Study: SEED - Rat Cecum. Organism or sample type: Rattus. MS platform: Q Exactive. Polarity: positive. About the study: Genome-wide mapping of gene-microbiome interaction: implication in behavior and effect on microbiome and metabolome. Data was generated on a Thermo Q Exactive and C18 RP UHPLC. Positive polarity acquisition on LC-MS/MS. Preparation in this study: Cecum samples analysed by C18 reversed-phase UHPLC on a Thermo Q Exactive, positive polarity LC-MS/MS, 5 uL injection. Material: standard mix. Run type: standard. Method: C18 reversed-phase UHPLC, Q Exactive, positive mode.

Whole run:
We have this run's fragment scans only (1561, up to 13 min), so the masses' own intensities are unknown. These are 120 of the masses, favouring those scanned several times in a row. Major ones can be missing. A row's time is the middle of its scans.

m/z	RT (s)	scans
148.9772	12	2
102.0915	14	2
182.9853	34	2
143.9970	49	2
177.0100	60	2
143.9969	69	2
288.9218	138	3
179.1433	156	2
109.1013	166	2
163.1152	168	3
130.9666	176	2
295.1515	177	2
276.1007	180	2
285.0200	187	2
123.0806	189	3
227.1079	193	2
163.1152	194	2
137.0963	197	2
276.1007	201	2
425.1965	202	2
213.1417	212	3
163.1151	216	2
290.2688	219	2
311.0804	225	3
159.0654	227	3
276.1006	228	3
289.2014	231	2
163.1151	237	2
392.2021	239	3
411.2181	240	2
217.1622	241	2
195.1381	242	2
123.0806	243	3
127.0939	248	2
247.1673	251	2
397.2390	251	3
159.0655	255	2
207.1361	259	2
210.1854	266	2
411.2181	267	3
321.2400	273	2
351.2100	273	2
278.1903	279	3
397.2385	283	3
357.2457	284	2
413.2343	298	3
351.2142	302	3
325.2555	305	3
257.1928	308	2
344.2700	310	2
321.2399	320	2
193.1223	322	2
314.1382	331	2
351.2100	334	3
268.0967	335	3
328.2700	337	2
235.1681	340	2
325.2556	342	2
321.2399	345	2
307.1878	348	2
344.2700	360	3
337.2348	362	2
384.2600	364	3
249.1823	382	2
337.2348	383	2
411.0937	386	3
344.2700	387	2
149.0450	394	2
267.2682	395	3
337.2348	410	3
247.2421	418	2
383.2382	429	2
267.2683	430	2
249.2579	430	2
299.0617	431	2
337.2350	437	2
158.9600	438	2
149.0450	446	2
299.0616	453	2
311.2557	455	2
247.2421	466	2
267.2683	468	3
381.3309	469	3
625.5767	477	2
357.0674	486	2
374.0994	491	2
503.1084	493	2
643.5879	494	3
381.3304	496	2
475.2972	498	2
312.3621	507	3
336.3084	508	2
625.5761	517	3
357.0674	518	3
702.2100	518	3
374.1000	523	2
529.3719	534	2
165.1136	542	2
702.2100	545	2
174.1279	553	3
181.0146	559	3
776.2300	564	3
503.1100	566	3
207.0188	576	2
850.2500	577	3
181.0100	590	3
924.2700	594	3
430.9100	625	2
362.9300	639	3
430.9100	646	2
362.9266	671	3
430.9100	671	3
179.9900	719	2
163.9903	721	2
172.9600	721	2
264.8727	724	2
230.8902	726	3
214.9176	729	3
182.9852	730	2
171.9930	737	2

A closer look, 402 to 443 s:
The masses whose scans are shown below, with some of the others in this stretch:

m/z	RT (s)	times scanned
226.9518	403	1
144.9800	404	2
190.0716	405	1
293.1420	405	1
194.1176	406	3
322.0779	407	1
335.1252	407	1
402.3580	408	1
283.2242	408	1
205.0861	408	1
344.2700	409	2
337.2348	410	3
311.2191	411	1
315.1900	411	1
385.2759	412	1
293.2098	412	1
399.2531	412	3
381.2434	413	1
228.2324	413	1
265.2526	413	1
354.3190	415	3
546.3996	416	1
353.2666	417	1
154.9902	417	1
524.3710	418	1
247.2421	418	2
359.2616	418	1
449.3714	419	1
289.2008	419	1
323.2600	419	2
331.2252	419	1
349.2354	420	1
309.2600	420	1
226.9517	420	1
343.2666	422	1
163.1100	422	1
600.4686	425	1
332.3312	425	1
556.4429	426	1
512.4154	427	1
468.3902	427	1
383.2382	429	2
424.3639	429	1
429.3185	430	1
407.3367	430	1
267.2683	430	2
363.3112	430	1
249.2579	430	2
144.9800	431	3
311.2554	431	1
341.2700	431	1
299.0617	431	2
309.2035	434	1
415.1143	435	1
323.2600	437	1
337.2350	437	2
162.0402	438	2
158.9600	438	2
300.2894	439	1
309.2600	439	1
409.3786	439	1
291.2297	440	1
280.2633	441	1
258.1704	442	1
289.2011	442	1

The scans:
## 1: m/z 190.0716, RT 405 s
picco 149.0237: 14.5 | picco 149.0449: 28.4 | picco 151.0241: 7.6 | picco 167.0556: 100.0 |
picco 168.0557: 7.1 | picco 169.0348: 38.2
Likely siloxane background ion. Estimated probability 0.95.

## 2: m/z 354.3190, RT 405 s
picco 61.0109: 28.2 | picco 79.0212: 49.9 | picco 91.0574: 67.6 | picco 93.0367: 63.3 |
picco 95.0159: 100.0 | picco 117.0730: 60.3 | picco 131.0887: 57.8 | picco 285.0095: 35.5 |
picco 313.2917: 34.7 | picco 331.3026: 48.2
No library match. Formula: undetermined.

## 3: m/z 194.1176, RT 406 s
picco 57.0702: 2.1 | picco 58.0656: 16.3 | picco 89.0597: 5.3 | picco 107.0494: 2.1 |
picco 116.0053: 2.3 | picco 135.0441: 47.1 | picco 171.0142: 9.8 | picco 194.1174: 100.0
Tentatively (4-carboxyphenyl)methyl-trimethylazanium, C[N+](C)(C)Cc1ccc(C(=O)O)cc1 (C11H16NO2, [M]+). Estimated probability 0.55.
Ranked candidates for C11H16NO2 [M]+: (4-carboxyphenyl)methyl-trimethylazanium, C[N+](C)(C)Cc1ccc(C(=O)O)cc1 (0.55); (3-carboxyphenyl)methyl-trimethylazanium, C[N+](C)(C)Cc1cccc(C(=O)O)c1 (0.06); none of these (0.39)
Peaks: m/z 57.0702 C4H9+; m/z 58.0656 C3H8N+; m/z 107.0494 C7H7O+ (loss of C4H9NO); m/z 135.0441 C8H7O2+ (loss of C3H9N); m/z 194.1174 precursor

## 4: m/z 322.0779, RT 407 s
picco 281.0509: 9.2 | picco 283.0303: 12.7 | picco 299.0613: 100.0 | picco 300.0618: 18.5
Likely siloxane background ion. Estimated probability 0.95.

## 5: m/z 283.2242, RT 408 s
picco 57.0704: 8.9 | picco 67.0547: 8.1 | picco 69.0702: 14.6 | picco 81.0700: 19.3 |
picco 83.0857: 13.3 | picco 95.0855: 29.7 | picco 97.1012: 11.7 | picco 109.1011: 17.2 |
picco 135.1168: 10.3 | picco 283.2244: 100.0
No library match. Ranked ion formulas (unconfirmed): C15H32NaO3+, score 0.09. Low-mass fragments fit 83.0857 C6H11+, 81.0700 C6H9+, 69.0702 C5H9+, 67.0547 C5H7+, 57.0704 C4H9+.

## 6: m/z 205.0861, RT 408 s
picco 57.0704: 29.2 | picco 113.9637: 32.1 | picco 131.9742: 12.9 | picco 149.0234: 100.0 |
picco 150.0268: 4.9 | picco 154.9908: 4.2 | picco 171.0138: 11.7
Likely Monobutyl phthalate, CCCCOC(=O)c1ccccc1C(=O)O (C12H14O4, [M+H-H2O]+). Estimated probability 0.73. Class: Benzene and substituted derivatives.
Ranked candidates for C12H14O4 [M+H-H2O]+: Monobutyl phthalate, CCCCOC(=O)c1ccccc1C(=O)O (0.73); none of these (0.27)
Peaks: m/z 57.0704 C4H9+ from *CCCC; m/z 149.0234 C8H5O3+ from *C(=O)c1ccccc1C(=O)O

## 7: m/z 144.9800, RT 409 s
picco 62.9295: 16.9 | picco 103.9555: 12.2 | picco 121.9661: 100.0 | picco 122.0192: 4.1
Likely inorganic or metal-containing ion. A better scan would help confirm this. Estimated probability 0.78.

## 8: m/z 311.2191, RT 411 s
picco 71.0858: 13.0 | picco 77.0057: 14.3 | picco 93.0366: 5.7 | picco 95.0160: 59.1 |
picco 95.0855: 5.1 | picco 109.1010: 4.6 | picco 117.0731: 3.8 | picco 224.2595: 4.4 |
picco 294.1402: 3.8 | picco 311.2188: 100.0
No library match. Formula: undetermined. Low-mass fragments fit 109.1010 C8H13+, 95.0855 C7H11+, 71.0858 C5H11+.

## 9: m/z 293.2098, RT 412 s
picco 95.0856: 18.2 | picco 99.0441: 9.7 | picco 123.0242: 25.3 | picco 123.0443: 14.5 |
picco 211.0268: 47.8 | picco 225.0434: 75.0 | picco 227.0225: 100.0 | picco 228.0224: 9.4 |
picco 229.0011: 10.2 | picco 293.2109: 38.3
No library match. Formula: undetermined. Low-mass fragments fit 123.0443 C7H7O2+, 99.0441 C5H7O2+, 95.0856 C7H11+.

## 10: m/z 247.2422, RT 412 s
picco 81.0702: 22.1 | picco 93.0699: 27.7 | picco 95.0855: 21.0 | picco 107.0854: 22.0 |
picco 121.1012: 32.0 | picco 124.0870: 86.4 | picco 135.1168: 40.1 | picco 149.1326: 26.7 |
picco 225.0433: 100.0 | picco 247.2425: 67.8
Composition C18H31+; not identified further.

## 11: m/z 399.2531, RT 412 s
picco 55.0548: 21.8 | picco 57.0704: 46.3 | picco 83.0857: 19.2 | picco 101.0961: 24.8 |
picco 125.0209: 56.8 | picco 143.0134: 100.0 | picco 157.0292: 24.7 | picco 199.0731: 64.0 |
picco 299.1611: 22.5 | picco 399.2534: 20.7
Tentative composition C18H40O7P+. A better scan would help confirm this. Estimated probability 0.76.
Peaks: m/z 55.0548 C4H7+; m/z 57.0704 C4H9+; m/z 83.0857 C6H11+; m/z 101.0961 C6H13O+; m/z 199.0731 C6H16O5P+; m/z 299.1611 C12H28O6P+; m/z 399.2534 precursor

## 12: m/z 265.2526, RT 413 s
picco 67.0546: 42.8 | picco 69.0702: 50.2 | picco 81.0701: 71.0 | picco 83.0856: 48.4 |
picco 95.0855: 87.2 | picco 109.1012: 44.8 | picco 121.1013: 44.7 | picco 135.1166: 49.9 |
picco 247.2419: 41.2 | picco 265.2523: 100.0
C18H34O2, seen as [M+H-H2O]+: FA 18:1.
Peaks: m/z 67.0546 C5H7+; m/z 69.0702 C5H9+; m/z 81.0701 C6H9+; m/z 83.0856 C6H11+; m/z 95.0855 C7H11+; m/z 109.1012 C8H13+; m/z 121.1013 C9H13+; m/z 135.1166 C10H15+; m/z 247.2419 C18H31+ (loss of H2O); m/z 265.2523 precursor

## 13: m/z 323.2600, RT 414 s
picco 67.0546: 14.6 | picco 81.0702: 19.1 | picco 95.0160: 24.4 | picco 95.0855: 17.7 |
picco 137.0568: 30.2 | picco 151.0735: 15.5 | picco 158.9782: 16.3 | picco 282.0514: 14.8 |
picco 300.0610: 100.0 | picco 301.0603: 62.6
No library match. Formula: undetermined. Low-mass fragments fit 95.0855 C7H11+, 81.0702 C6H9+, 67.0546 C5H7+.

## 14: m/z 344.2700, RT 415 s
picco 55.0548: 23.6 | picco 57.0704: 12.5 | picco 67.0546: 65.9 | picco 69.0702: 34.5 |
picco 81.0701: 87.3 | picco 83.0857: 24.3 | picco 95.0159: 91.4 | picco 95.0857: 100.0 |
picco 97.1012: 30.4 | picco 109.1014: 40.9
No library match. Formula: undetermined. Low-mass fragments fit 109.1014 C8H13+, 97.1012 C7H13+, 95.0857 C7H11+, 83.0857 C6H11+, 81.0701 C6H9+, 69.0702 C5H9+, 67.0546 C5H7+, 57.0704 C4H9+, 55.0548 C4H7+.

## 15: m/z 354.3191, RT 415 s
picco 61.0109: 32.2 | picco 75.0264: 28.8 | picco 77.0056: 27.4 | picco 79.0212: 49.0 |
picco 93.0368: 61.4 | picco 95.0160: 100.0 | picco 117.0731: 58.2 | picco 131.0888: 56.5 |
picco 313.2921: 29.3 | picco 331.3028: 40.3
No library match. Formula: undetermined.

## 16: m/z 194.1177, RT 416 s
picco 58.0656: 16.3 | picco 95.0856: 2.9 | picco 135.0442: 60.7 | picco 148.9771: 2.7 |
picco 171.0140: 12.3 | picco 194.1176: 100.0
Tentatively (4-carboxyphenyl)methyl-trimethylazanium, C[N+](C)(C)Cc1ccc(C(=O)O)cc1 (C11H16NO2, [M]+). Estimated probability 0.56.
Ranked candidates for C11H16NO2 [M]+: (4-carboxyphenyl)methyl-trimethylazanium, C[N+](C)(C)Cc1ccc(C(=O)O)cc1 (0.56); (3-carboxyphenyl)methyl-trimethylazanium, C[N+](C)(C)Cc1cccc(C(=O)O)c1 (0.06); none of these (0.38)
Peaks: m/z 58.0656 C3H8N+; m/z 95.0856 C7H11+ (loss of C4H5NO2); m/z 135.0442 C8H7O2+ (loss of C3H9N); m/z 194.1176 precursor

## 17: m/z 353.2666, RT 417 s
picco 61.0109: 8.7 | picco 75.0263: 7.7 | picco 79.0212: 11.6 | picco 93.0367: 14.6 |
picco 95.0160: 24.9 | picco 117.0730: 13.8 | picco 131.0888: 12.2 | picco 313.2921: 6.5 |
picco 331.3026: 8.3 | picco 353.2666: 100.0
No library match. Formula: undetermined.

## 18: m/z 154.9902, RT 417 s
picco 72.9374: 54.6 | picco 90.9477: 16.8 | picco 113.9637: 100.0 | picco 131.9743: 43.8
Likely inorganic or metal-containing ion. Estimated probability 0.80.

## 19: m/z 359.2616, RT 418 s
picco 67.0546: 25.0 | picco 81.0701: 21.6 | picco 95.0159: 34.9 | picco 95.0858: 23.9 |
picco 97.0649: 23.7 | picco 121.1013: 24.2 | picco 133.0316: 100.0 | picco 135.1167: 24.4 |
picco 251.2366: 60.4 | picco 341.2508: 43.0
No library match. Ranked ion formulas (unconfirmed): C20H39O3S+, score 0.75. Under C20H39O3S+: assigned product ions: 341.2508 C20H37O2S+, 251.2366 C17H31O+, 135.1167 C10H15+, 133.0316 C5H9O2S+, 121.1013 C9H13+, 97.0649 C6H9O+, 95.0858 C7H11+, 95.0159 C2H7O2S+, 81.0701 C6H9+, 67.0546 C5H7+. Neutral losses: H2O to 341.2508.

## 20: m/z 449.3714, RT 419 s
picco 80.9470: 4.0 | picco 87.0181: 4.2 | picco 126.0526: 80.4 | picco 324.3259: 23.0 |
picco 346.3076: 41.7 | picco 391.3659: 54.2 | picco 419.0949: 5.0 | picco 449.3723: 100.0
[M+Na]+ of C25H50N2O3; a weak lead is carboxymethyl-dimethyl-[3-(octadecanoylamino)propyl]azanium, CCCCCCCCCCCCCCCCCC(=O)NCCC[N+](C)(C)CC(=O)[O-] or something close to it. Estimated probability 0.58.
Peaks: m/z 87.0181 C2H3N2O2+; m/z 126.0526 C4H9NNaO2+; m/z 324.3259 C21H42NO+; m/z 346.3076 C21H41NNaO+; m/z 391.3659 C23H48N2NaO+ (loss of C2H2O2); m/z 449.3723 precursor

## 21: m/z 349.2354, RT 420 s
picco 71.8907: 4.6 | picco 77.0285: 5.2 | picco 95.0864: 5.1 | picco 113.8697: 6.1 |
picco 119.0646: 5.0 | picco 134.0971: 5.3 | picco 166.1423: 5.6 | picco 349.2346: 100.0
Tentative composition C19H34NaO4+. This ion alone may not settle the call.

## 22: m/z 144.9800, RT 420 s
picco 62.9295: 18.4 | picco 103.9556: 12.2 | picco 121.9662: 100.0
Likely inorganic or metal-containing ion. A better scan would help confirm this. Estimated probability 0.78.

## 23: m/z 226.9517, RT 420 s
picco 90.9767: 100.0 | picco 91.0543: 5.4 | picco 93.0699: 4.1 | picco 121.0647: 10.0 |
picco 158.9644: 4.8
Likely salt cluster ion. Estimated probability 0.97.

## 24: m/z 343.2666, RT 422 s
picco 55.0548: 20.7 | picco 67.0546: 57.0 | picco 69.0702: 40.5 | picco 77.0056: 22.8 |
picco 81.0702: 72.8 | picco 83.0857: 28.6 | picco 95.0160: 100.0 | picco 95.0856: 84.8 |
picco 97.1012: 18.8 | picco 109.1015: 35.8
Tentative composition C20H39O2S+. Estimated probability 0.62.
Ranked candidates for C20H38O2S [M+H]+: CCCCCC=CCC=CCCCCCCCCS(=O)CCO (in silico) (0.16); none of these (0.84)
Peaks: m/z 55.0548 C4H7+; m/z 67.0546 C5H7+; m/z 69.0702 C5H9+; m/z 77.0056 C2H5OS+; m/z 81.0702 C6H9+; m/z 83.0857 C6H11+; m/z 95.0160 C2H7O2S+; m/z 95.0856 C7H11+; m/z 97.1012 C7H13+; m/z 109.1015 C8H13+

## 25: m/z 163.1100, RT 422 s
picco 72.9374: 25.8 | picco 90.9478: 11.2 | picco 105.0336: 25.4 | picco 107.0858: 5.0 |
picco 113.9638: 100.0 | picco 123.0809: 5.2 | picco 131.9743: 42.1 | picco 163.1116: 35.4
Tentative composition C11H15O+. Some main peaks are unassigned, so the spectrum may be mixed.

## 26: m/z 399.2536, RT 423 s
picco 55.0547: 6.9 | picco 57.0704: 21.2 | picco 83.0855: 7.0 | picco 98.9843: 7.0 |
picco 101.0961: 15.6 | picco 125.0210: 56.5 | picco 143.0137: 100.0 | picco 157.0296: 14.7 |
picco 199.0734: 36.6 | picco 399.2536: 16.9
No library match. Formula: undetermined. Low-mass fragments fit 101.0961 C6H13O+, 83.0855 C6H11+, 57.0704 C4H9+, 55.0547 C4H7+.

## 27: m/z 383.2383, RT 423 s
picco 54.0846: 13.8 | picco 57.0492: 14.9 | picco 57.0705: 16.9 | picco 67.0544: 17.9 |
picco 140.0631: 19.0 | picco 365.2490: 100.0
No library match. Formula: undetermined. Low-mass fragments fit 67.0544 C5H7+, 57.0705 C4H9+.

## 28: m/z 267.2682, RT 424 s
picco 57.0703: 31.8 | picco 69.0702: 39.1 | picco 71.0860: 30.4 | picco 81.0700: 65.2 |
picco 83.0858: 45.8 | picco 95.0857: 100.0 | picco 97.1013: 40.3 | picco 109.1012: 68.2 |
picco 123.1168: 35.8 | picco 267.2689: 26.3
Composition C18H35O+; not identified further. Estimated probability 1.00. Class: Fatty Acyls.
Peaks: m/z 57.0703 C4H9+; m/z 69.0702 C5H9+; m/z 71.0860 C5H11+; m/z 81.0700 C6H9+; m/z 83.0858 C6H11+; m/z 95.0857 C7H11+; m/z 97.1013 C7H13+; m/z 109.1012 C8H13+; m/z 123.1168 C9H15+; m/z 267.2689 precursor

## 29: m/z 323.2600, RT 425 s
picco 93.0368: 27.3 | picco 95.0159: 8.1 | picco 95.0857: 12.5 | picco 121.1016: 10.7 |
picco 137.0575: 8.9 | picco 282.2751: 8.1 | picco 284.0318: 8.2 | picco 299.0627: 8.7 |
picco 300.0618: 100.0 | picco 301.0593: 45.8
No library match. Formula: undetermined. Low-mass fragments fit 121.1016 C9H13+, 95.0857 C7H11+.

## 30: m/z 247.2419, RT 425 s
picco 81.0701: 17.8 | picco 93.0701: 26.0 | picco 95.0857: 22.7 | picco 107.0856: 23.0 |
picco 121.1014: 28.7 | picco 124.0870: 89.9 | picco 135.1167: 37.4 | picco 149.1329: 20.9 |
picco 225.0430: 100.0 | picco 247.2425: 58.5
Elutes with scan 12, and together they fit one molecule, C18H34O2, as [M+H-H2O]+ there and [M+H-2H2O]+ here. The ion is then C18H31+.

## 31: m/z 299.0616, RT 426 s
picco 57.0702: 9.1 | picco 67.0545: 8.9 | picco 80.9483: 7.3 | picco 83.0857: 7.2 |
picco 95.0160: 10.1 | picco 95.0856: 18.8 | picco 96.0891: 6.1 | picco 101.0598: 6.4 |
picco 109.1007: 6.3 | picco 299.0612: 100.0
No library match. Ranked ion formulas (unconfirmed): C12H16N2O3PS+, score 0.30; C13H16ClN2O2S+, score 0.11. Low-mass fragments fit 95.0856 C7H11+, 83.0857 C6H11+, 67.0545 C5H7+, 57.0702 C4H9+.

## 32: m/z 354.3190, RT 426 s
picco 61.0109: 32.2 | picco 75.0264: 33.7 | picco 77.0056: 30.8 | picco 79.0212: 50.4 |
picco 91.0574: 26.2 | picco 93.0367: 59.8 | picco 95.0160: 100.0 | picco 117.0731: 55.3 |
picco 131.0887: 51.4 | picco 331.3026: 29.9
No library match. Formula: undetermined.

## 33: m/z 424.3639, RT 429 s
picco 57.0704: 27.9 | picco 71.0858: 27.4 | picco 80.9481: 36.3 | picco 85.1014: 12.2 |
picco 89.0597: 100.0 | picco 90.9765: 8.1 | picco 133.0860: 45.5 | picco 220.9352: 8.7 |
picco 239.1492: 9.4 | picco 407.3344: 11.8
[M+NH4]+ of C22H46O6; a weak lead is Laureth-5, CCCCCCCCCCCCOCCOCCOCCOCCOCCO or something close to it. Estimated probability 0.67. Class: Organooxygen compounds.
Peaks: m/z 57.0704 C4H9+; m/z 71.0858 C5H11+; m/z 85.1014 C6H13+; m/z 239.1492 C10H23O6+

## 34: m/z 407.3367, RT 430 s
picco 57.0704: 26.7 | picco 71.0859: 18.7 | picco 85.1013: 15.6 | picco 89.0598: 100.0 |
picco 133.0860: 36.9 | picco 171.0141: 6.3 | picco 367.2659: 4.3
Elutes with scan 33, and the two masses fit one molecule, C22H46O6, as [M+NH4]+ there and [M+H]+ here. [M+H]+ of C22H46O6. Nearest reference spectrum Laureth-5, CCCCCCCCCCCCOCCOCCOCCOCCOCCO; the fit is partial, so an isomer is as likely. Chain isomers are possible.
Peaks: m/z 57.0704 C4H9+; m/z 71.0859 C5H11+; m/z 85.1013 C6H13+

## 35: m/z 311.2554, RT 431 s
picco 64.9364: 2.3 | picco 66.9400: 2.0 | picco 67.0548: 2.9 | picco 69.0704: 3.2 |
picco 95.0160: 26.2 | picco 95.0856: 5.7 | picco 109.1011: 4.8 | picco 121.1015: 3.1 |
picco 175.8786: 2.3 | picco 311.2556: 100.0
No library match. Formula: undetermined. Low-mass fragments fit 109.1011 C8H13+, 95.0856 C7H11+, 69.0704 C5H9+, 67.0548 C5H7+.

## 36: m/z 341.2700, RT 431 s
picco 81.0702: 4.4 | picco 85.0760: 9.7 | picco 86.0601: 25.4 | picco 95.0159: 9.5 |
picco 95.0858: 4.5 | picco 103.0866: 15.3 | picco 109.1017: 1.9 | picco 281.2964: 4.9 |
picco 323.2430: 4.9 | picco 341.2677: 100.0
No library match. Formula: undetermined. Low-mass fragments fit 109.1017 C8H13+, 103.0866 C4H11N2O+, 95.0858 C7H11+, 86.0601 C4H8NO+, 85.0760 C4H9N2+, 81.0702 C6H9+.

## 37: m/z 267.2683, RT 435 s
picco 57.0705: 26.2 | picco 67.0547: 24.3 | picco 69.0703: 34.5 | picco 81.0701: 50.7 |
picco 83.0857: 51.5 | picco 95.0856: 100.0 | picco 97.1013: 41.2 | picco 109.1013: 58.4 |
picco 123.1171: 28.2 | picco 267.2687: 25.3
Composition C18H35O+; not identified further. Estimated probability 1.00. Class: Fatty Acyls.
Peaks: m/z 57.0705 C4H9+; m/z 67.0547 C5H7+; m/z 69.0703 C5H9+; m/z 81.0701 C6H9+; m/z 83.0857 C6H11+; m/z 95.0856 C7H11+; m/z 97.1013 C7H13+; m/z 109.1013 C8H13+; m/z 123.1171 C9H15+; m/z 267.2687 precursor

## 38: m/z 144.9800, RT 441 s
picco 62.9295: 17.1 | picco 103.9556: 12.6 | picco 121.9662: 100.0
Likely inorganic or metal-containing ion. A better scan would help confirm this. Estimated probability 0.78.

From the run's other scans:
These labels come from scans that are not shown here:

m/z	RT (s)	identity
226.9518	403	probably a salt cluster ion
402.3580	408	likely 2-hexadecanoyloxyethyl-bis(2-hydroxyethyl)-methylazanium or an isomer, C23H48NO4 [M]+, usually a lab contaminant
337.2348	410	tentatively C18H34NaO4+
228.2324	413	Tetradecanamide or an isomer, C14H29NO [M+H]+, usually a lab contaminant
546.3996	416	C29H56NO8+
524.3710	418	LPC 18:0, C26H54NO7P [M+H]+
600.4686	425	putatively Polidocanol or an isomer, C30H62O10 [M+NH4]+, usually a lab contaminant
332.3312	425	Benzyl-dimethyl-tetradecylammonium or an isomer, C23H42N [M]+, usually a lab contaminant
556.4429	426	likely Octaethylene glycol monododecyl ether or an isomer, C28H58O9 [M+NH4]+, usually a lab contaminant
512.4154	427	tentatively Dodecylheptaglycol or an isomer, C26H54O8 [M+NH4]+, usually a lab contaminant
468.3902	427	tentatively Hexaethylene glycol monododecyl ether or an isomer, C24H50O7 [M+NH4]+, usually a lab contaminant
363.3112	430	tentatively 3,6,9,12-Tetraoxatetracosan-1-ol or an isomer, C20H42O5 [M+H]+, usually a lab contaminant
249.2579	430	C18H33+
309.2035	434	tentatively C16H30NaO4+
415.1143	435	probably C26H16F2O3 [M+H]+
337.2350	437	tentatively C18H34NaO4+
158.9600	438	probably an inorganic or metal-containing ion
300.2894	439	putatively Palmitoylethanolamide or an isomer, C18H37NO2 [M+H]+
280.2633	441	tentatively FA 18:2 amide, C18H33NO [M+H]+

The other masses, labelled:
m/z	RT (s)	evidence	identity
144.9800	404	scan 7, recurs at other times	probably an inorganic or metal-containing ion (perhaps background, or a peak's tail)
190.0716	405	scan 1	probably a siloxane background ion
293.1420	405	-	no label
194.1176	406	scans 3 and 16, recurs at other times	tentatively (4-carboxyphenyl)methyl-trimethylazanium, C11H16NO2 [M]+, usually a lab contaminant (perhaps background, or a peak's tail)
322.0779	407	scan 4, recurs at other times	probably a siloxane background ion (perhaps background, or a peak's tail)
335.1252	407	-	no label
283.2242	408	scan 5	no label
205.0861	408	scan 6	likely Monobutyl phthalate, C12H14O4 [M+H-H2O]+, usually a lab contaminant
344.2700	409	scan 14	no label
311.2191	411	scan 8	no label
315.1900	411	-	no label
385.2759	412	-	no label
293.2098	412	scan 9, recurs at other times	no label (perhaps background, or a peak's tail)
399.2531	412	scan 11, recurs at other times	tentatively C18H40O7P+ (perhaps background, or a peak's tail)
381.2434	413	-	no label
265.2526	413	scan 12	putatively FA 18:1, C18H34O2 [M+H-H2O]+
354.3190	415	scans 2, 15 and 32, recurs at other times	no label (perhaps background, or a peak's tail)
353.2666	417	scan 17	no label
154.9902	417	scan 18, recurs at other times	probably an inorganic or metal-containing ion (perhaps background, or a peak's tail)
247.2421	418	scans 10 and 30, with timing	probably [M+H-2H2O]+ of the molecule that gives 265.2526 (putatively FA 18:1)
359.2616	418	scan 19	no label
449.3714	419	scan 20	tentatively carboxymethyl-dimethyl-[3-(octadecanoylamino)propyl]azanium or an isomer, C25H50N2O3 [M+Na]+, usually a lab contaminant
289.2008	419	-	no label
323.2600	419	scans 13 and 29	no label
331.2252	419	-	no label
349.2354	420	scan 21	tentatively C19H34NaO4+
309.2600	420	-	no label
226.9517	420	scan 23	probably a salt cluster ion
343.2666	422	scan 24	tentatively C20H39O2S+
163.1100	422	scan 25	tentatively C11H15O+ (the spectrum may be mixed)
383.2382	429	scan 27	no label
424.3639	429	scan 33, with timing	probably [M+NH4]+ of the molecule that gives 407.3367 (tentatively Laureth-5 or an isomer), usually a lab contaminant
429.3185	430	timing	probably [M+Na]+ of the molecule that gives 407.3367 (tentatively Laureth-5 or an isomer), usually a lab contaminant
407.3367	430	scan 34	tentatively Laureth-5 or an isomer, C22H46O6 [M+H]+, usually a lab contaminant
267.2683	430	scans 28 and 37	C18H35O+
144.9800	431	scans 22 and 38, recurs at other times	probably an inorganic or metal-containing ion (perhaps background, or a peak's tail)
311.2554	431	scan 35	no label
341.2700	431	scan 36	no label
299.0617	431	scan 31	no label
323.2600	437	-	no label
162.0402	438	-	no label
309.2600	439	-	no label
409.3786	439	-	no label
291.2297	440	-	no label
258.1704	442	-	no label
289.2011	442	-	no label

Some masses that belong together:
- At 413 s, 2 masses probably come from one molecule, putatively FA 18:1 (C18H34O2): 265.2526 [M+H-H2O]+ and 247.2421 [M+H-2H2O]+.
- At 430 s, 3 masses probably come from one molecule, tentatively Laureth-5 or an isomer (C22H46O6), usually a lab contaminant: 407.3367 [M+H]+, 429.3185 [M+Na]+ and 424.3639 [M+NH4]+.